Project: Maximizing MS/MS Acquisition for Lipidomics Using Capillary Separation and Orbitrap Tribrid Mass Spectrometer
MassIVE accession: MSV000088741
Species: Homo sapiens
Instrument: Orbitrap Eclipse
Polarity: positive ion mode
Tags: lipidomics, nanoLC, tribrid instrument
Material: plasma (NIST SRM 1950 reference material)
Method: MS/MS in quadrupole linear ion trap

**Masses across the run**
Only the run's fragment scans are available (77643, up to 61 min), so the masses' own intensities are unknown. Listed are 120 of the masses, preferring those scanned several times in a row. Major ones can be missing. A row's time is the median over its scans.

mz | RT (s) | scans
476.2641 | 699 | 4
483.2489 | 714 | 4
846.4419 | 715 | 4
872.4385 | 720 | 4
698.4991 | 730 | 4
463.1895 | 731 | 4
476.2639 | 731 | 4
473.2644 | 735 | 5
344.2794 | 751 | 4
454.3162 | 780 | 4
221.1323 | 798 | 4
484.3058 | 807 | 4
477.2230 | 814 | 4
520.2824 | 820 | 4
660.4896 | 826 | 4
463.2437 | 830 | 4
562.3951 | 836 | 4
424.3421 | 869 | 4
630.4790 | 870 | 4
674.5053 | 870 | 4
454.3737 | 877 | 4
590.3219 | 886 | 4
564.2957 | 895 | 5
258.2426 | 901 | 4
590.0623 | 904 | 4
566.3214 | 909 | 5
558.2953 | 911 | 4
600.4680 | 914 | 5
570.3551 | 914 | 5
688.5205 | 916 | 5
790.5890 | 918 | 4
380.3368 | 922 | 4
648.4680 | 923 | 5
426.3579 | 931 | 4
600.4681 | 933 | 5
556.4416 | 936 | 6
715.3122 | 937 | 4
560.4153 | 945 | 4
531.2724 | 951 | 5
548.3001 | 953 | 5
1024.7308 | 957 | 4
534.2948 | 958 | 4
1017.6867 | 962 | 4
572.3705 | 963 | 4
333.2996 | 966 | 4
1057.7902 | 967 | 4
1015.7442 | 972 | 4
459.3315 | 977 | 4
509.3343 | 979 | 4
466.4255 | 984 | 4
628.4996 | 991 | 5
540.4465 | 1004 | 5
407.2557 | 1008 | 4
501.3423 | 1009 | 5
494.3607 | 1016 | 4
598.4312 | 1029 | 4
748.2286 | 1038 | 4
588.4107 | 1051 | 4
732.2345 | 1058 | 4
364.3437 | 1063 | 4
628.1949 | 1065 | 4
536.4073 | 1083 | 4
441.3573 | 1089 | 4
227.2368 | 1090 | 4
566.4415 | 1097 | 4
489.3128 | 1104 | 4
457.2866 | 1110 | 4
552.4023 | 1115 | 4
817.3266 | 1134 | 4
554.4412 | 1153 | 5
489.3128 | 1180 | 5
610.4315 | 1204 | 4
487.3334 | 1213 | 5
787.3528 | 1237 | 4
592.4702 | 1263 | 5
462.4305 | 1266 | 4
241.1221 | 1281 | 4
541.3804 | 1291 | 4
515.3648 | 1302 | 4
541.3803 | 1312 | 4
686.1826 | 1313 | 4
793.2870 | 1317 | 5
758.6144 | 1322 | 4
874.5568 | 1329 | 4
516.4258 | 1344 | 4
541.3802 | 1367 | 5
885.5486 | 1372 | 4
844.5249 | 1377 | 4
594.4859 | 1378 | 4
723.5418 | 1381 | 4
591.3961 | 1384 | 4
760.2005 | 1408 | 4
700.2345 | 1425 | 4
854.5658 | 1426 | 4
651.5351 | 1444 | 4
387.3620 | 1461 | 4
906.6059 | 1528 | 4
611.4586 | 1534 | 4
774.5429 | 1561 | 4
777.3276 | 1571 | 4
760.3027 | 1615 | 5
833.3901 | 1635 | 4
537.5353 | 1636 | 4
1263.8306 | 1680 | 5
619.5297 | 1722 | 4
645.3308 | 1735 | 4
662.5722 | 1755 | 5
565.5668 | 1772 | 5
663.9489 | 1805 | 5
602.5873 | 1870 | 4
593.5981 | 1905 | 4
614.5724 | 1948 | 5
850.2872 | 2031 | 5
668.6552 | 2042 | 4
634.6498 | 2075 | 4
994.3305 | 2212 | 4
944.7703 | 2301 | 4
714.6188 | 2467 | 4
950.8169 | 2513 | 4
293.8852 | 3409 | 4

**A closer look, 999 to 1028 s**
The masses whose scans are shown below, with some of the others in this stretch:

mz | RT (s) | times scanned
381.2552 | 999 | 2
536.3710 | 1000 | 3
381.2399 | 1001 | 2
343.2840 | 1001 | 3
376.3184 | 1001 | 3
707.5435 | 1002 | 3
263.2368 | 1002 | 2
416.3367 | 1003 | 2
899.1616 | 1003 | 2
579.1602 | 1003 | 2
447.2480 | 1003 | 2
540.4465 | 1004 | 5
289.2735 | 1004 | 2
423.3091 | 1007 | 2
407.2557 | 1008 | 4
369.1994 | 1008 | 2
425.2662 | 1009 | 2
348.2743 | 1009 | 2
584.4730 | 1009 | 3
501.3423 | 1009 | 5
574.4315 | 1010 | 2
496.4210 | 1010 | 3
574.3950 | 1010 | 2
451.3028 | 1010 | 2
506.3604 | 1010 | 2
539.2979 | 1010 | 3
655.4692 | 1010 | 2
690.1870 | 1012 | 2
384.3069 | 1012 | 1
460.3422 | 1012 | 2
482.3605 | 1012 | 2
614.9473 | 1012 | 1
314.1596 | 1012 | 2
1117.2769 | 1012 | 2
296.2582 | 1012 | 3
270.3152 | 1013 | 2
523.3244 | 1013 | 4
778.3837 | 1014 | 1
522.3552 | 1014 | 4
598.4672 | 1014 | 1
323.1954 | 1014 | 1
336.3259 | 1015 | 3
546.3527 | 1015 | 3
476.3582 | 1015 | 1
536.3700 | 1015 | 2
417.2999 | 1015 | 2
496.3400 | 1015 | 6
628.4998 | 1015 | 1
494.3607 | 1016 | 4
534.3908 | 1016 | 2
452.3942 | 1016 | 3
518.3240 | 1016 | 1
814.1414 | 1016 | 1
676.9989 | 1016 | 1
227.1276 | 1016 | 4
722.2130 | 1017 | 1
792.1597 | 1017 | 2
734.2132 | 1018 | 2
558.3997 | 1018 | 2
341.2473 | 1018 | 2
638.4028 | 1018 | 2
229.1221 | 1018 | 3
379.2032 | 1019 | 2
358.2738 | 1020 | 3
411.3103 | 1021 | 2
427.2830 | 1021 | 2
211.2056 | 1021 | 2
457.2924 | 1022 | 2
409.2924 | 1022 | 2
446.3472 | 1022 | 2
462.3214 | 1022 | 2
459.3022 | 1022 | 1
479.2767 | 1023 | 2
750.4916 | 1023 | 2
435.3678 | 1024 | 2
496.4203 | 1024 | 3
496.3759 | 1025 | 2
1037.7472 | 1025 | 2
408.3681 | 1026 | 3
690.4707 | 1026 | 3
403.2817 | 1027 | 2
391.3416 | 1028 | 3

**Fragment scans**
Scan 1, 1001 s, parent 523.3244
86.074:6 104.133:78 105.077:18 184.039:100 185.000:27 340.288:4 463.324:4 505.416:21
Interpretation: Ion formula C27H48NaO8+; adduct and structure open. This scan alone may not settle the call. Some main peaks are unassigned, so the spectrum may be mixed.

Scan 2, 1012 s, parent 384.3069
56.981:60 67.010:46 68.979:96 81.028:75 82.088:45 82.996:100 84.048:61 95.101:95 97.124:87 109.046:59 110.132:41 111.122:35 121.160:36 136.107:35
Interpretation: Unassigned.

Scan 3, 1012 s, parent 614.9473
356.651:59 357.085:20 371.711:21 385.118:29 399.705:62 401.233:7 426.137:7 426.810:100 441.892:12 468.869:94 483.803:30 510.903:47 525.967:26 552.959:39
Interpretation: Likely inorganic or metal-containing ion.

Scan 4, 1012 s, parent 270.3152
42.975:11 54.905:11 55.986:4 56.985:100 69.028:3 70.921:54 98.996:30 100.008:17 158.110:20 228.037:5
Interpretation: Best ion formula, uncertain: C18H40N+. Some main peaks are unassigned, so the spectrum may be mixed.

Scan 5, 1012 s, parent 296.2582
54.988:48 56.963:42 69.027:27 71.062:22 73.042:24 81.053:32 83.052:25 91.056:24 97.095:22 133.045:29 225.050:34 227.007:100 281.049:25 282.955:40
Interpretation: Best ion formula, uncertain: C18H34NO2+. Some main peaks are unassigned, so the spectrum may be mixed.

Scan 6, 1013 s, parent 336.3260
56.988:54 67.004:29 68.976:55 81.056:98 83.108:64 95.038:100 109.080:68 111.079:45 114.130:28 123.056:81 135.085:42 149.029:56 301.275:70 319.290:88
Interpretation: Unknown.

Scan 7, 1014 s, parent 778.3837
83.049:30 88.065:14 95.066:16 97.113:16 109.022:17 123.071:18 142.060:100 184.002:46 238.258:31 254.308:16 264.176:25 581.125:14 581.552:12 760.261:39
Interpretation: Unassigned.

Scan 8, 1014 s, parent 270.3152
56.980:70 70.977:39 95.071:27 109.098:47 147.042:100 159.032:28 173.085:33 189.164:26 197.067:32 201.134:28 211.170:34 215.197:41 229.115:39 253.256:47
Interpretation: Best ion formula, uncertain: C18H40N+. Some main peaks are unassigned, so the spectrum may be mixed.

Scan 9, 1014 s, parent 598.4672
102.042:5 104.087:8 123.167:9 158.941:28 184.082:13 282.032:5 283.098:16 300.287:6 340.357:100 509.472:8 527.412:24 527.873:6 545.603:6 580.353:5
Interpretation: Best ion formula, uncertain: C34H64NO7+.
Fragment ions: 184.082 = C5H14NO6+ | 340.357 = C22H46NO+

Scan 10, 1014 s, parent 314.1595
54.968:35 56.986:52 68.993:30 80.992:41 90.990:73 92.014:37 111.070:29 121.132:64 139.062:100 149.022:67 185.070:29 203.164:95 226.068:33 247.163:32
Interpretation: Best ion formula, uncertain: C15H24NO6+. Some main peaks are unassigned, so the spectrum may be mixed.

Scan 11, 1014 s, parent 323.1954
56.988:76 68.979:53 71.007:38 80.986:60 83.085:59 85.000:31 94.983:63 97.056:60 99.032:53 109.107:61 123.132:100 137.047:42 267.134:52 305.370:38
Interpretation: No annotation.

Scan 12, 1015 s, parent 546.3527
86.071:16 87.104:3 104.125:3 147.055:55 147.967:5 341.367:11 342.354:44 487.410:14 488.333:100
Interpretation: Ion formula C26H54NNaO7P+; adduct and structure open. This scan alone may not settle the call.

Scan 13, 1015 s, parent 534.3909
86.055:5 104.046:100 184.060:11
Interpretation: Ion formula C28H57NO6P+; adduct and structure open. Likely class: Glycerophospholipids. This scan alone may not settle the call.

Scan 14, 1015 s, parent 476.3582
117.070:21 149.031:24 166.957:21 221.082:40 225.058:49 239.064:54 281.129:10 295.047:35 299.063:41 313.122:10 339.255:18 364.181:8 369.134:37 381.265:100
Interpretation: Likely siloxane background ion. This scan alone may not settle the call.

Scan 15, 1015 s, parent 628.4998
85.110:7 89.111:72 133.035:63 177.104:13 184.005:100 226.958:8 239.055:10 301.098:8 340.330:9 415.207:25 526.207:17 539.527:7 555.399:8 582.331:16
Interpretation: Best ion formula, uncertain: C32H70NO10+. This scan alone may not settle the call. Some main peaks are unassigned, so the spectrum may be mixed.

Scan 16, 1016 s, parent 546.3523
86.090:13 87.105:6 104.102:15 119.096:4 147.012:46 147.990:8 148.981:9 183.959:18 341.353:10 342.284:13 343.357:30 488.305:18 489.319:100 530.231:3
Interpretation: Ion formula C26H54NNaO7P+; adduct and structure open. This scan alone may not settle the call.

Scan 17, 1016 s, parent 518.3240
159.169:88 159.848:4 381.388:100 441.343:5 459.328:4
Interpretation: Best ion formula, uncertain: C24H50NNaO7P+. This ion alone may not settle the call. Some main peaks are unassigned, so the spectrum may be mixed.

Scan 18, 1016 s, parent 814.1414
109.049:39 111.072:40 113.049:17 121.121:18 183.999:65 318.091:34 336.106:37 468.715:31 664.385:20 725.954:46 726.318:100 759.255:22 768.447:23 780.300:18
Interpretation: Unknown.

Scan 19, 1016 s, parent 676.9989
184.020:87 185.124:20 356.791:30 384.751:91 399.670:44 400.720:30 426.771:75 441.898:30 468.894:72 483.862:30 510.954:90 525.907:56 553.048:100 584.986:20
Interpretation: Likely inorganic or metal-containing ion.

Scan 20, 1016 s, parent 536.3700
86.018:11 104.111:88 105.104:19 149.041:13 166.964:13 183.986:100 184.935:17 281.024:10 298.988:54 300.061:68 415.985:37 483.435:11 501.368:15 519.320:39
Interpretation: Best ion formula, uncertain: C27H55NO7P+. Some main peaks are unassigned, so the spectrum may be mixed.

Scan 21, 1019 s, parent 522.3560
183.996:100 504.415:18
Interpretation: Best ion formula, uncertain: C26H53NO7P+. This scan alone may not settle the call.

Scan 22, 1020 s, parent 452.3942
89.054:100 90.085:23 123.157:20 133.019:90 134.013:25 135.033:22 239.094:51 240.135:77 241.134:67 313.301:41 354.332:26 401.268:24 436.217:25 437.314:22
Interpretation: Ion formula C24H54NO6+; adduct and structure open. This scan alone may not settle the call. Some main peaks are unassigned, so the spectrum may be mixed.

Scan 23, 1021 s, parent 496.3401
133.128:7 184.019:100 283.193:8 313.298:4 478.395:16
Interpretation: Best ion formula, uncertain: C24H51NO7P+. This scan alone may not settle the call. Some main peaks are unassigned, so the spectrum may be mixed.

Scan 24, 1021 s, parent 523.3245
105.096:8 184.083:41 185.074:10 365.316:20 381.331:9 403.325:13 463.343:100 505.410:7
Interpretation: Ion formula C27H48NaO8+; adduct and structure open. This scan alone may not settle the call.

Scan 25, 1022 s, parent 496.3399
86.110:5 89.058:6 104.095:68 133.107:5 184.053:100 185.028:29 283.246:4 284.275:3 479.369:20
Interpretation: Ion formula C24H51NO7P+; adduct and structure open. This scan alone may not settle the call. Some main peaks are unassigned, so the spectrum may be mixed.

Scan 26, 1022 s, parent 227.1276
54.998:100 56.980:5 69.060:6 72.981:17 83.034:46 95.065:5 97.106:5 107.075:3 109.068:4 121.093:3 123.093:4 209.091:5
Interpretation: Ion formula C12H19O4+; adduct and structure open. This scan alone may not settle the call. Some main peaks are unassigned, so the spectrum may be mixed.

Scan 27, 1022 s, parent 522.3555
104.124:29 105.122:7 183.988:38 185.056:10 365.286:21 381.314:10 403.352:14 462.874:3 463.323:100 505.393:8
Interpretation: Best ion formula, uncertain: C26H53NO7P+. This scan alone may not settle the call. Some main peaks are unassigned, so the spectrum may be mixed.

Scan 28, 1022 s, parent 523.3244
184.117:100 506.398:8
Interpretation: Ion formula C27H48NaO8+; adduct and structure open. This scan alone may not settle the call. Some main peaks are unassigned, so the spectrum may be mixed.

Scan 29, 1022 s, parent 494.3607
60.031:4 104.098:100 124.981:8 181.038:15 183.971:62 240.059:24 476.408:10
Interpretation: Ion formula C25H53NO6P+; adduct and structure open. This scan alone may not settle the call.

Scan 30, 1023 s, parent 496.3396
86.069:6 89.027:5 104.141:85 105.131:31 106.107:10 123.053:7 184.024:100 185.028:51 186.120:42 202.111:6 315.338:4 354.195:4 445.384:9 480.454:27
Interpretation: Ion formula C24H51NO7P+; adduct and structure open. This scan alone may not settle the call. Some main peaks are unassigned, so the spectrum may be mixed.

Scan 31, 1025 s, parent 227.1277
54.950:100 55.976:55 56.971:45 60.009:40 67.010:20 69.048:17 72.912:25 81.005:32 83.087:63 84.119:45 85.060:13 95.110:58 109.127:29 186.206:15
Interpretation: Best ion formula, uncertain: C12H19O4+. Some main peaks are unassigned, so the spectrum may be mixed.

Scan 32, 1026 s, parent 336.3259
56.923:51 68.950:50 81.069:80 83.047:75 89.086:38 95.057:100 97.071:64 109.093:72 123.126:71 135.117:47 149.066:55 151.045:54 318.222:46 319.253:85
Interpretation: Unknown.

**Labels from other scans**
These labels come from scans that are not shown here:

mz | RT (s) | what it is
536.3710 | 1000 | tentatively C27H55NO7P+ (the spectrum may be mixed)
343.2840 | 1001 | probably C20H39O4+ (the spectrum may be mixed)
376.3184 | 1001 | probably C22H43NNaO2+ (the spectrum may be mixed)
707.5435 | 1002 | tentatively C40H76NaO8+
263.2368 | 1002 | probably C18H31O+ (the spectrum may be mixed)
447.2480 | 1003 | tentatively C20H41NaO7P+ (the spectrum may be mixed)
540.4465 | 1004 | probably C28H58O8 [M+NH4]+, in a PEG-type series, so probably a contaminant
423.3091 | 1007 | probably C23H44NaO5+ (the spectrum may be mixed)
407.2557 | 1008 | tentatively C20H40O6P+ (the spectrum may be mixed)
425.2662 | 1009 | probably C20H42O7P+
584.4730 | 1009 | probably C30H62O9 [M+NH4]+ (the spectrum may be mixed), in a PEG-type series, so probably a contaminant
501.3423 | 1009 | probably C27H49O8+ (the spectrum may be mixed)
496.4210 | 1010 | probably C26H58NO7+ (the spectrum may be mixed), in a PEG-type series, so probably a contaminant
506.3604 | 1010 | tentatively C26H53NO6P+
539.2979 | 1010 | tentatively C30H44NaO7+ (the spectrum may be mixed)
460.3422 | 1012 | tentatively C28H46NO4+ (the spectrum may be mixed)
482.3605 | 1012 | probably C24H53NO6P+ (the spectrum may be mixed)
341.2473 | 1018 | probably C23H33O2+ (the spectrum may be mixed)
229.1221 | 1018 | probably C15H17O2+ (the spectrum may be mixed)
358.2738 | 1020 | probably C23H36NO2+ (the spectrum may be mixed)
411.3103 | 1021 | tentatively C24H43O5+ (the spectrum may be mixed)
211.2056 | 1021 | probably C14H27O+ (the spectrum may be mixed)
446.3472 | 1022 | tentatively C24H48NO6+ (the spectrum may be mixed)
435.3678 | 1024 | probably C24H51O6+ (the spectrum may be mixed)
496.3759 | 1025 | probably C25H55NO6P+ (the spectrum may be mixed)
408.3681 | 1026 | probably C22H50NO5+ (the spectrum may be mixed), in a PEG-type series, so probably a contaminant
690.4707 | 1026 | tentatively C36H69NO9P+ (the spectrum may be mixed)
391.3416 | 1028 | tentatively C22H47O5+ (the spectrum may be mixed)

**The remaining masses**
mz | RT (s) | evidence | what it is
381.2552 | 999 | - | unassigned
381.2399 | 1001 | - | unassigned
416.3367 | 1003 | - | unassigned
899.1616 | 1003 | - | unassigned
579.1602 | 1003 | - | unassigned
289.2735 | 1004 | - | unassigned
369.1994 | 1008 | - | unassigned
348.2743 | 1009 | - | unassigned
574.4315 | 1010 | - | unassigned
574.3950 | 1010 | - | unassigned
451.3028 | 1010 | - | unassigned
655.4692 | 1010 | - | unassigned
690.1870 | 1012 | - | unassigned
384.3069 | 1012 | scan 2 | unassigned
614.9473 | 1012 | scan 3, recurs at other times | probably an inorganic or metal-containing ion (perhaps background, or a peak's tail)
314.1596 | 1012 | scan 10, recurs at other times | tentatively C15H24NO6+ (the spectrum may be mixed) (perhaps background, or a peak's tail)
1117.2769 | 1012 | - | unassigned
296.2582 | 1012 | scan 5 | tentatively C18H34NO2+ (the spectrum may be mixed)
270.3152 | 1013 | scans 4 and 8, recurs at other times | tentatively C18H40N+ (the spectrum may be mixed) (perhaps background, or a peak's tail)
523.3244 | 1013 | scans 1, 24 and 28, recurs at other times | probably C27H48NaO8+ (the spectrum may be mixed) (perhaps background, or a peak's tail)
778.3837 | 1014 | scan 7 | unassigned
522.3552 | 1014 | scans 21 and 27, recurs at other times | tentatively C26H53NO7P+ (perhaps background, or a peak's tail)
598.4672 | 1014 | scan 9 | tentatively C34H64NO7+
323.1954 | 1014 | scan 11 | unassigned
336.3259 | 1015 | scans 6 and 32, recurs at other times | unassigned (perhaps background, or a peak's tail)
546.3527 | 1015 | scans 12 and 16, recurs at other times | probably C26H54NNaO7P+ (perhaps background, or a peak's tail)
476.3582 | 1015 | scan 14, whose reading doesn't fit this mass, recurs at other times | unassigned (perhaps background, or a peak's tail)
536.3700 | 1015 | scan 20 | tentatively C27H55NO7P+ (the spectrum may be mixed)
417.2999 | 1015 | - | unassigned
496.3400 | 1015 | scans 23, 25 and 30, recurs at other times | tentatively C24H51NO7P+ (the spectrum may be mixed) (perhaps background, or a peak's tail)
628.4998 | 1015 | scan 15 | tentatively C32H70NO10+ (the spectrum may be mixed)
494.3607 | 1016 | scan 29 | probably C25H53NO6P+
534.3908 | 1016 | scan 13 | probably C28H57NO6P+
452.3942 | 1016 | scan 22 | probably C24H54NO6+ (the spectrum may be mixed), in a PEG-type series, so probably a contaminant
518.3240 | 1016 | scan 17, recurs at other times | tentatively C24H50NNaO7P+ (the spectrum may be mixed) (perhaps background, or a peak's tail)
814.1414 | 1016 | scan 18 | unassigned
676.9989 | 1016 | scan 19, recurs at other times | probably an inorganic or metal-containing ion (perhaps background, or a peak's tail)
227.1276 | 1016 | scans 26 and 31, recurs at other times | probably C12H19O4+ (the spectrum may be mixed) (perhaps background, or a peak's tail)
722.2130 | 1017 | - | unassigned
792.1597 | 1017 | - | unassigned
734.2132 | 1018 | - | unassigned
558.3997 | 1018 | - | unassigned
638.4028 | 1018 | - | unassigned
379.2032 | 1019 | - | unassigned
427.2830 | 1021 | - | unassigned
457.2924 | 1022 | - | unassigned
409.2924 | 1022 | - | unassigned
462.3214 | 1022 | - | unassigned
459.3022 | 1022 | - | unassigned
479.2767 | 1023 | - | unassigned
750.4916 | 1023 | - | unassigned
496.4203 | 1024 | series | likely an ethoxylated polymer, one of a series with steps of C2H4O
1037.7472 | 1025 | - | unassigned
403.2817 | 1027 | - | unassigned